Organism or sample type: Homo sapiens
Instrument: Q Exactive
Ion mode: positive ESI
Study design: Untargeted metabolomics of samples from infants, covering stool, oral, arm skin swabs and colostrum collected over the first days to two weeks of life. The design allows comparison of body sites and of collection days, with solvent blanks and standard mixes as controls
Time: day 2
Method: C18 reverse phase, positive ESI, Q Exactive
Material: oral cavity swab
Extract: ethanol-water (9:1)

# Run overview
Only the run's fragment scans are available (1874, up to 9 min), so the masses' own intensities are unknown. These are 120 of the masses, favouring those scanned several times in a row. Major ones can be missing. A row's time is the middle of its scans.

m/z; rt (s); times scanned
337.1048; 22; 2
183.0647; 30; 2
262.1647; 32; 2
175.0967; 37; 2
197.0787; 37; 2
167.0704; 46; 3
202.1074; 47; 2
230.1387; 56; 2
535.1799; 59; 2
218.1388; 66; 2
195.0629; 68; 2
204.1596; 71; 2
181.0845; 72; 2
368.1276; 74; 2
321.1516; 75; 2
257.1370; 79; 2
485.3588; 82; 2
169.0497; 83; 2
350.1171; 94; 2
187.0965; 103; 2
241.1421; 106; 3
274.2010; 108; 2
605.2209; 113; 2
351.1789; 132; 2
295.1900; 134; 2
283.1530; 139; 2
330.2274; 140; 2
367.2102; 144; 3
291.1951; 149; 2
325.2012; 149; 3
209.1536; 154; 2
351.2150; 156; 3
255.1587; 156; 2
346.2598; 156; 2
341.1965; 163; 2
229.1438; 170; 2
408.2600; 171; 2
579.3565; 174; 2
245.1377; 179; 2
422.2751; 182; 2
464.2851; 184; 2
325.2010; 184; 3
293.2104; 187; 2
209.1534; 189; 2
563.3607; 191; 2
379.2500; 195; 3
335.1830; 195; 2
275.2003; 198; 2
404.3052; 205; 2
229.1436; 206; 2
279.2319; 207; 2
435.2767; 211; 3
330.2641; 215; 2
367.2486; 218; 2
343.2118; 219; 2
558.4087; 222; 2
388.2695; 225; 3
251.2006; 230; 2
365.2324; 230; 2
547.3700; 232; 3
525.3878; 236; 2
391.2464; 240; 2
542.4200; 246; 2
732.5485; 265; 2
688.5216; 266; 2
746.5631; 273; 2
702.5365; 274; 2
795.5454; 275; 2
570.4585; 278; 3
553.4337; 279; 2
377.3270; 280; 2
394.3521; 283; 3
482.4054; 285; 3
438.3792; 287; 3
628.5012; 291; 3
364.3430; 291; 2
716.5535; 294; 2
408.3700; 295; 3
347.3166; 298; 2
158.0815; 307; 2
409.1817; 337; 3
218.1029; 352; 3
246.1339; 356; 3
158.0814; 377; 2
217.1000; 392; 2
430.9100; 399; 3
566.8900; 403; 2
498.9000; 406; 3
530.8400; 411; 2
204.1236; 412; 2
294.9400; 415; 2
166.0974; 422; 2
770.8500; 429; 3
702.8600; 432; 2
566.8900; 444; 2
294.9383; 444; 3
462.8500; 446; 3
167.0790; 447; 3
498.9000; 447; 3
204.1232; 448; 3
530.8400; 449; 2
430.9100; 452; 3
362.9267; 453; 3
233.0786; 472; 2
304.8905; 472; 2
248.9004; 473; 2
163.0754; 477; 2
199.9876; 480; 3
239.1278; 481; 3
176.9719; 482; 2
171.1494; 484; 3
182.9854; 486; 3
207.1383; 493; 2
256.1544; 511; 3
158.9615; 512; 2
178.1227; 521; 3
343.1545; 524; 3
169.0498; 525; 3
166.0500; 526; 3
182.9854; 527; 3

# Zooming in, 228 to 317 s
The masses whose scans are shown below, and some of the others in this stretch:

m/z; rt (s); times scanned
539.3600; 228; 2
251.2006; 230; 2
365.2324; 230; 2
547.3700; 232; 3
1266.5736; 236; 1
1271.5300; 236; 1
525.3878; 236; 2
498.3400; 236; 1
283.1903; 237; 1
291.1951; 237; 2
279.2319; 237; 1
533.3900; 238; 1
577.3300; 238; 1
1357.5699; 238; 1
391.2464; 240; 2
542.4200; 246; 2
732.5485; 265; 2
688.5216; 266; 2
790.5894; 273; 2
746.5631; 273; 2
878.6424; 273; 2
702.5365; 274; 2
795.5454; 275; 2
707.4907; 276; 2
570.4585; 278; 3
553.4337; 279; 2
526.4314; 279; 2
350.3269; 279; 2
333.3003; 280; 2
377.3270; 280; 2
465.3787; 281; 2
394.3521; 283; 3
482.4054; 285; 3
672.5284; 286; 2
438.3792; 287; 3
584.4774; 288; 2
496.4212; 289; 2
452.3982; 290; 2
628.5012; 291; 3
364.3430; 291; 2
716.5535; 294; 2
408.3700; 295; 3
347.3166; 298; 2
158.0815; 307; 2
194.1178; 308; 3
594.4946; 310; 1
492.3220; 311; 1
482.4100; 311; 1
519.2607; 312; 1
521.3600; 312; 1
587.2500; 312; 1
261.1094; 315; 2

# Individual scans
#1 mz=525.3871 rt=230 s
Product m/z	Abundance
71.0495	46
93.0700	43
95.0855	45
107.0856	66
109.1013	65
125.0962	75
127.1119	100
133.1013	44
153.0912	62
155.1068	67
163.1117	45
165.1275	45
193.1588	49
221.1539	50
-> By mass alone: 133.1013 C10H13+, 109.1013 C8H13+, 107.0856 C8H11+, 95.0855 C7H11+, 93.0700 C7H9+, 71.0495 C4H7O+. No confident formula. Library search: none.

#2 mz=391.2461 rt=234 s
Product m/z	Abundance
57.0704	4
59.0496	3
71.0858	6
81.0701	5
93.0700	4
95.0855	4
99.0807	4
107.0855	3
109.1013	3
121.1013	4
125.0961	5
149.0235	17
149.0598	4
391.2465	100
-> C21H36NaO5+; most likely C21H36O5 as [M+Na]+. No structure assigned. This scan alone may not settle the call. Confidence 0.85.
Peaks: m/z 57.0704 C4H9+; m/z 59.0496 C3H7O+; m/z 71.0858 C5H11+; m/z 81.0701 C6H9+; m/z 93.0700 C7H9+; m/z 95.0855 C7H11+; m/z 99.0807 C6H11O+; m/z 107.0855 C8H11+; m/z 109.1013 C8H13+; m/z 121.1013 C9H13+; m/z 125.0961 C8H13O+; m/z 149.0235 C8H5O3+; m/z 149.0598 C9H9O2+; m/z 391.2465 C21H36NaO5+ precursor

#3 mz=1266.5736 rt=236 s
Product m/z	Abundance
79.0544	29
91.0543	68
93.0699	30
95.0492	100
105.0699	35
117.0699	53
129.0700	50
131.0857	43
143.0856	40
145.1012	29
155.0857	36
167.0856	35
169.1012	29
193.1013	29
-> By mass alone: 169.1012 C13H13+, 155.0857 C12H11+, 145.1012 C11H13+, 143.0856 C11H11+, 131.0857 C10H11+, 129.0700 C10H9+, 117.0699 C9H9+, 105.0699 C8H9+, 93.0699 C7H9+, 91.0543 C7H7+, 79.0544 C6H7+. Commonly read as 91.0543 (benzyl or tropylium), though other structures fit. No confident formula. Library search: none.

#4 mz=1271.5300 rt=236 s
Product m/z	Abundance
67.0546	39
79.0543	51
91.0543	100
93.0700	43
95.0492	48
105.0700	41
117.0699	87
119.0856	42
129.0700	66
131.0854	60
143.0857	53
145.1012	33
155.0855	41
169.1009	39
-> By mass alone: 169.1009 C13H13+, 155.0855 C12H11+, 145.1012 C11H13+, 143.0857 C11H11+, 131.0854 C10H11+, 129.0700 C10H9+, 119.0856 C9H11+, 117.0699 C9H9+, 105.0700 C8H9+, 93.0700 C7H9+, 91.0543 C7H7+, 79.0543 C6H7+, 67.0546 C5H7+. Commonly read as 91.0543 (benzyl or tropylium), though other structures fit. No confident formula. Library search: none.

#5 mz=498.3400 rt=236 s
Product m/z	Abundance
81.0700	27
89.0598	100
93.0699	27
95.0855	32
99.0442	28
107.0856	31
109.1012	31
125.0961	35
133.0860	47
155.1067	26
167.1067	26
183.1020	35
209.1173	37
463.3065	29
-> By mass alone: 109.1012 C8H13+, 107.0856 C8H11+, 95.0855 C7H11+, 93.0699 C7H9+, 89.0598 C4H9O2+, 81.0700 C6H9+. Commonly read as 89.0598 (polyethylene glycol unit), though other structures fit. Candidate ion formulas, none certain: C27H48NO7+ 0.18. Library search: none.

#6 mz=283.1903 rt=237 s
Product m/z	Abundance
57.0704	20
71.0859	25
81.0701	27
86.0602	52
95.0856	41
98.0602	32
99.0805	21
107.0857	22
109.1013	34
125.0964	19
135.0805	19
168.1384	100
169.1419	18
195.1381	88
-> C16H27O4+; most likely C16H26O4 as [M+H]+. No structure assigned. This scan alone may not settle the call. Confidence 0.87.
Peaks: m/z 57.0704 C4H9+; m/z 71.0859 C5H11+; m/z 81.0701 C6H9+; m/z 95.0856 C7H11+; m/z 99.0805 C6H11O+; m/z 107.0857 C8H11+; m/z 109.1013 C8H13+; m/z 125.0964 C8H13O+; m/z 135.0805 C9H11O+; m/z 195.1381 C12H19O2+

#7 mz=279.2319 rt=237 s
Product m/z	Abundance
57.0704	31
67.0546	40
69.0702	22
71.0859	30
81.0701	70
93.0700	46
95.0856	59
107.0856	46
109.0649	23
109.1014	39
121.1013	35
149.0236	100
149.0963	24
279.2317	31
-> Composition C18H31O2+; not identified further. Confidence 0.99.
Peaks: m/z 57.0704 C4H9+; m/z 67.0546 C5H7+; m/z 69.0702 C5H9+; m/z 71.0859 C5H11+; m/z 81.0701 C6H9+; m/z 93.0700 C7H9+; m/z 95.0856 C7H11+; m/z 107.0856 C8H11+; m/z 109.0649 C7H9O+; m/z 109.1014 C8H13+; m/z 121.1013 C9H13+; m/z 149.0963 C10H13O+; m/z 279.2317 C18H31O2+ precursor

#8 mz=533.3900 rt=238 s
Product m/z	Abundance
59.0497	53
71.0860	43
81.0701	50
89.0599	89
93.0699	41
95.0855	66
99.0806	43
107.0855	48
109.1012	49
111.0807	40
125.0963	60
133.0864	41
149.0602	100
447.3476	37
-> By mass alone: 133.0864 C6H13O3+, 109.1012 C8H13+, 107.0855 C8H11+, 95.0855 C7H11+, 93.0699 C7H9+, 89.0599 C4H9O2+, 81.0701 C6H9+, 71.0860 C5H11+, 59.0497 C3H7O+. Commonly read as 133.0864 (polyethylene glycol unit), 89.0599 (polyethylene glycol unit), though other structures fit. No confident formula. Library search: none.

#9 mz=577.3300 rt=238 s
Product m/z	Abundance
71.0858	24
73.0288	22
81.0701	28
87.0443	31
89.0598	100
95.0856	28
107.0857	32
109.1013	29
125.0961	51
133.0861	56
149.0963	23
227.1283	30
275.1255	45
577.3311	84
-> By mass alone: 109.1013 C8H13+, 107.0857 C8H11+, 95.0856 C7H11+, 89.0598 C4H9O2+, 87.0443 C4H7O2+, 81.0701 C6H9+, 73.0288 C3H5O2+, 71.0858 C5H11+. Commonly read as 89.0598 (polyethylene glycol unit), though other structures fit. No confident formula. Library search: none.

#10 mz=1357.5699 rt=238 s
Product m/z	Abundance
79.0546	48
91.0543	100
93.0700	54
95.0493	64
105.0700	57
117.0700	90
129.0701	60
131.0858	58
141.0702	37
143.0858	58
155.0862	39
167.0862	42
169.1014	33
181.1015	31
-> By mass alone: 169.1014 C13H13+, 155.0862 C12H11+, 143.0858 C11H11+, 141.0702 C11H9+, 131.0858 C10H11+, 129.0701 C10H9+, 117.0700 C9H9+, 105.0700 C8H9+, 93.0700 C7H9+, 91.0543 C7H7+, 79.0546 C6H7+. Commonly read as 91.0543 (benzyl or tropylium), though other structures fit. No confident formula. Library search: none.

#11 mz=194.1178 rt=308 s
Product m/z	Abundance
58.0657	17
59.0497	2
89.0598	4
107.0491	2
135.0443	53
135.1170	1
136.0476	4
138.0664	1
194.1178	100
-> [M]+ of C11H16NO2; a weak lead is (4-carboxyphenyl)methyl-trimethylazanium, C[N+](C)(C)Cc1ccc(C(=O)O)cc1 or something close to it. Confidence 0.52.
Possible structures for C11H16NO2 [M]+ (probability): 0.39 (4-carboxyphenyl)methyl-trimethylazanium, C[N+](C)(C)Cc1ccc(C(=O)O)cc1; 0.06 (3-carboxyphenyl)methyl-trimethylazanium, C[N+](C)(C)Cc1cccc(C(=O)O)c1; 0.55 something else
Peaks: m/z 58.0657 C3H8N+; m/z 135.0443 C8H7O2+; m/z 194.1178 C11H16NO2+ precursor

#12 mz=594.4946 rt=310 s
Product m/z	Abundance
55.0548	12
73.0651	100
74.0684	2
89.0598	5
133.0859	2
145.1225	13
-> Ion formula probably C32H68NO8+. Confidence 0.52.
Possible structures for C32H64O8 [M+NH4]+ (probability): 0.32 1,6,11,16,21,26,31,36-octaoxacyclotetracontane, C1CCOCCCCOCCCCOCCCCOCCCCOCCCCOCCCCOCCCCOC1; 0.68 something else
Peaks: m/z 55.0548 C4H7+; m/z 73.0651 C4H9O+; m/z 145.1225 C8H17O2+

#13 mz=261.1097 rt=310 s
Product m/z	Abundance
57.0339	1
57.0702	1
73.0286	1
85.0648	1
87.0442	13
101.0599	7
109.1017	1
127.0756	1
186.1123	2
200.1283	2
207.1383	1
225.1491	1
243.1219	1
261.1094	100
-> By mass alone: 109.1017 C8H13+, 87.0442 C4H7O2+, 73.0286 C3H5O2+, 57.0702 C4H9+, 57.0339 C3H5O+. No confident formula. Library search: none.

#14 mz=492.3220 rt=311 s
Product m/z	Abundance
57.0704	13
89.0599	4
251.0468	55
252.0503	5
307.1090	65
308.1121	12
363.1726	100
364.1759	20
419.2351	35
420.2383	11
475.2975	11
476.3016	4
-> [M+NH4]+ of C28H43O4P; best candidate, uncertain: bis(2,4-ditert-butylphenyl) hydrogen phosphate, CC(C)(C)c1ccc(OP(=O)(O)Oc2ccc(C(C)(C)C)cc2C(C)(C)C)c(C(C)(C)C)c1. Confidence 0.64. Likely class: Organic phosphoric acids and derivatives.
Possible structures for C28H43O4P [M+NH4]+ (probability): 0.64 bis(2,4-ditert-butylphenyl) hydrogen phosphate, CC(C)(C)c1ccc(OP(=O)(O)Oc2ccc(C(C)(C)C)cc2C(C)(C)C)c(C(C)(C)C)c1; 0.04 bis(2,6-ditert-butylphenyl) hydrogen phosphate, CC(C)(C)c1cccc(C(C)(C)C)c1OP(=O)(O)Oc1c(C(C)(C)C)cccc1C(C)(C)C; 0.03 bis(3,5-ditert-butylphenyl) hydrogen phosphate, CC(C)(C)c1cc(OP(=O)(O)Oc2cc(C(C)(C)C)cc(C(C)(C)C)c2)cc(C(C)(C)C)c1; 0.29 something else
Peaks: m/z 57.0704 C4H9+; m/z 251.0468 C12H12O4P+; m/z 307.1090 C16H20O4P+; m/z 363.1726 C20H28O4P+; m/z 419.2351 C24H36O4P+; m/z 475.2975 C28H44O4P+

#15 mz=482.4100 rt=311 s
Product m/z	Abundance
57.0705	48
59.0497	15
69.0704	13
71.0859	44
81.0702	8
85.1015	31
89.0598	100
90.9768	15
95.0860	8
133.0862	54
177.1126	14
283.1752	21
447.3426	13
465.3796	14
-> By mass alone: 95.0860 C7H11+, 89.0598 C4H9O2+, 85.1015 C6H13+, 81.0702 C6H9+, 71.0859 C5H11+, 69.0704 C5H9+, 59.0497 C3H7O+, 57.0705 C4H9+. Commonly read as 89.0598 (polyethylene glycol unit), though other structures fit. No confident formula. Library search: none.

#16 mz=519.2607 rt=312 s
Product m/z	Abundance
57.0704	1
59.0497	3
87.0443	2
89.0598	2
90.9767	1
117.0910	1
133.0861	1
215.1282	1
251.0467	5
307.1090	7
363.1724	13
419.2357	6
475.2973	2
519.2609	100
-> Elutes with scan 14, and the two masses fit one molecule, C28H43O4P, as [M+NH4]+ there and [M+2Na-H]+ here. Going by this scan only: By mass alone: 89.0598 C4H9O2+, 87.0443 C4H7O2+, 59.0497 C3H7O+, 57.0704 C4H9+. Commonly read as 89.0598 (polyethylene glycol unit), though other structures fit. No confident formula. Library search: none.

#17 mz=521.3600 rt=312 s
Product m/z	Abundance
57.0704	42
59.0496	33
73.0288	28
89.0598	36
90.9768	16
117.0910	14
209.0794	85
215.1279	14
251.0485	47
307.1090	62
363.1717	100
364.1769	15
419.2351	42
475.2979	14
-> Ion formula probably C32H50NaO4+. This ion alone may not settle the call.

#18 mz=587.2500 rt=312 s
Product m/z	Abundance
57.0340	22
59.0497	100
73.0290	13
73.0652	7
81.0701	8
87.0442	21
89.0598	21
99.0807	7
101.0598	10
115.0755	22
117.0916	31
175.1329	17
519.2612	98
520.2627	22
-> By mass alone: 117.0916 C6H13O2+, 89.0598 C4H9O2+, 87.0442 C4H7O2+, 81.0701 C6H9+, 73.0652 C4H9O+, 73.0290 C3H5O2+, 59.0497 C3H7O+, 57.0340 C3H5O+. Commonly read as 89.0598 (polyethylene glycol unit), though other structures fit. Candidate ion formulas, none certain: C31H39O11+ 0.34. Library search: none.

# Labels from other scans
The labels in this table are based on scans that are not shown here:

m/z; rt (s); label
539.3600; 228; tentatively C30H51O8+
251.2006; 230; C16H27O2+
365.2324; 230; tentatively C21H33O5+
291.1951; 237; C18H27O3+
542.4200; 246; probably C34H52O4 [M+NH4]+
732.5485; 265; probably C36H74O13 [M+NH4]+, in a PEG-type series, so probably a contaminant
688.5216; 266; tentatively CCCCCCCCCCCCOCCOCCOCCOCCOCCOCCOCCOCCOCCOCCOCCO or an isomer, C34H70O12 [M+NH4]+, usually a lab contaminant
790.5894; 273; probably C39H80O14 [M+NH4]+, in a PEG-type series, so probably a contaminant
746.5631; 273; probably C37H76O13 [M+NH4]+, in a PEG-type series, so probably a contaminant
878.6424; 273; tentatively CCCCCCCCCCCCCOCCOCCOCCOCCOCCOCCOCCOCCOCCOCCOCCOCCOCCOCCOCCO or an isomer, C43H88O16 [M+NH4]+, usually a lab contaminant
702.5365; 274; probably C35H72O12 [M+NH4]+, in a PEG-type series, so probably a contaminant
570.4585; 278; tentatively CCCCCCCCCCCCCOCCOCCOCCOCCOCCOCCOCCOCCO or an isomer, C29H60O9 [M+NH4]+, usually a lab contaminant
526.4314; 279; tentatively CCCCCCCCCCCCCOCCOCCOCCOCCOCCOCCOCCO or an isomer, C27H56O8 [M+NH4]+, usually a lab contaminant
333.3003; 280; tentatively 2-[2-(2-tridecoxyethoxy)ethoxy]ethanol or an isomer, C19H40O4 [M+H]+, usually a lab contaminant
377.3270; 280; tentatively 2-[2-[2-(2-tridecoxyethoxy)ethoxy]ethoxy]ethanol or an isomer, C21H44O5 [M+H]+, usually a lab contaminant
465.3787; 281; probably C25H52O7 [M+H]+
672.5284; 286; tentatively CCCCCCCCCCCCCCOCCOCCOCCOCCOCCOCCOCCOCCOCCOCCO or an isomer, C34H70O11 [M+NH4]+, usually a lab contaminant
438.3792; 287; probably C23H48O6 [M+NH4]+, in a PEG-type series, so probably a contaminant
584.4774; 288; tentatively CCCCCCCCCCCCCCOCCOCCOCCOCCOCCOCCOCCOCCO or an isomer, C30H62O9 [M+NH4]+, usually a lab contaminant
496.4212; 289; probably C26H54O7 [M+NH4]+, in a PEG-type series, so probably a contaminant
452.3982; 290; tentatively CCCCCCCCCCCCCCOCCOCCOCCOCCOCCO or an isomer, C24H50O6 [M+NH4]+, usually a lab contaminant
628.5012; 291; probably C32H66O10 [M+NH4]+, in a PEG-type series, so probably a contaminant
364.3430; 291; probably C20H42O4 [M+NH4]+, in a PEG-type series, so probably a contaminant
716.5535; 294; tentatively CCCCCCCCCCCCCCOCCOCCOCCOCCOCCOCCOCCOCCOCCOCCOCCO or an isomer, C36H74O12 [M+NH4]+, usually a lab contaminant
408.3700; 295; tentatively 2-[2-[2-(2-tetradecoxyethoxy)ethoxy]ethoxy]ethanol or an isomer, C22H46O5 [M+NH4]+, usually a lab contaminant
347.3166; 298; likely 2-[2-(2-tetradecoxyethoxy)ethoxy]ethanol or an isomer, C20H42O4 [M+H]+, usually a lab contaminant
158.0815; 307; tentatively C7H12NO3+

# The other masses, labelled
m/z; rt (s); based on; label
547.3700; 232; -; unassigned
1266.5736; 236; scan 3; unassigned
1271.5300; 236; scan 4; unassigned
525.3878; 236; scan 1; unassigned
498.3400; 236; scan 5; unassigned
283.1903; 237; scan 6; probably C16H26O4 [M+H]+
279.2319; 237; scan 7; C18H31O2+
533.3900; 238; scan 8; unassigned
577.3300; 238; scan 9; unassigned
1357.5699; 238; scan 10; unassigned
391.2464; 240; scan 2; probably C21H36O5 [M+Na]+
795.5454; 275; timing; probably [M+Na]+ of the molecule that gives 790.5894 (C39H80O14), in a PEG-type series, so probably a contaminant
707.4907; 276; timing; probably [M+Na]+ of the molecule that gives 702.5365 (C35H72O12), in a PEG-type series, so probably a contaminant
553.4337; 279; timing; probably [M+H]+ of the molecule that gives 570.4585 (tentatively CCCCCCCCCCCCCOCCOCCOCCOCCOCCOCCOCCOCCO or an isomer), usually a lab contaminant
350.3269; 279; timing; probably [M+NH4]+ of the molecule that gives 333.3003 (tentatively 2-[2-(2-tridecoxyethoxy)ethoxy]ethanol or an isomer), usually a lab contaminant
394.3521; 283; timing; probably [M+NH4]+ of the molecule that gives 377.3270 (C21H44O5), usually a lab contaminant
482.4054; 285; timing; probably [M+NH4]+ of the molecule that gives 465.3787 (C25H52O7)
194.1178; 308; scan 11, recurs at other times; tentatively (4-carboxyphenyl)methyl-trimethylazanium or an isomer, C11H16NO2 [M]+, usually a lab contaminant (perhaps background, or a peak's tail)
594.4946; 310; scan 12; tentatively C32H68NO8+
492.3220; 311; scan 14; tentatively bis(2,4-ditert-butylphenyl) hydrogen phosphate, C28H43O4P [M+NH4]+, usually a lab contaminant
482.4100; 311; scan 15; unassigned
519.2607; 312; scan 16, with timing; probably [M+2Na-H]+ of the molecule that gives 492.3220 (C28H43O4P), usually a lab contaminant
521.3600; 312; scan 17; tentatively C32H50NaO4+
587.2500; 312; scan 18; unassigned
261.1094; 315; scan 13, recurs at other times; unassigned (perhaps background, or a peak's tail)

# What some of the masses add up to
- At 273 s, 2 masses probably come from one molecule, C39H80O14, in a PEG-type series, so probably a contaminant: 790.5894 [M+NH4]+ and 795.5454 [M+Na]+.
- At 274 s, 2 masses probably come from one molecule, C35H72O12, in a PEG-type series, so probably a contaminant: 702.5365 [M+NH4]+ and 707.4907 [M+Na]+.
- At 278 s, 2 masses probably come from one molecule, tentatively CCCCCCCCCCCCCOCCOCCOCCOCCOCCOCCOCCOCCO or an isomer (C29H60O9), usually a lab contaminant: 570.4585 [M+NH4]+ and 553.4337 [M+H]+.
- At 280 s, 2 masses probably come from one molecule, tentatively 2-[2-(2-tridecoxyethoxy)ethoxy]ethanol or an isomer (C19H40O4), usually a lab contaminant: 333.3003 [M+H]+ and 350.3269 [M+NH4]+.
- At 280 s, 2 masses probably come from one molecule, tentatively 2-[2-[2-(2-tridecoxyethoxy)ethoxy]ethoxy]ethanol or an isomer (C21H44O5), usually a lab contaminant: 377.3270 [M+H]+ and 394.3521 [M+NH4]+.
- At 281 s, 2 masses probably come from one molecule, C25H52O7: 465.3787 [M+H]+ and 482.4054 [M+NH4]+.
- At 311 s, 2 masses probably come from one molecule, tentatively bis(2,4-ditert-butylphenyl) hydrogen phosphate (C28H43O4P), usually a lab contaminant: 492.3220 [M+NH4]+ and 519.2607 [M+2Na-H]+.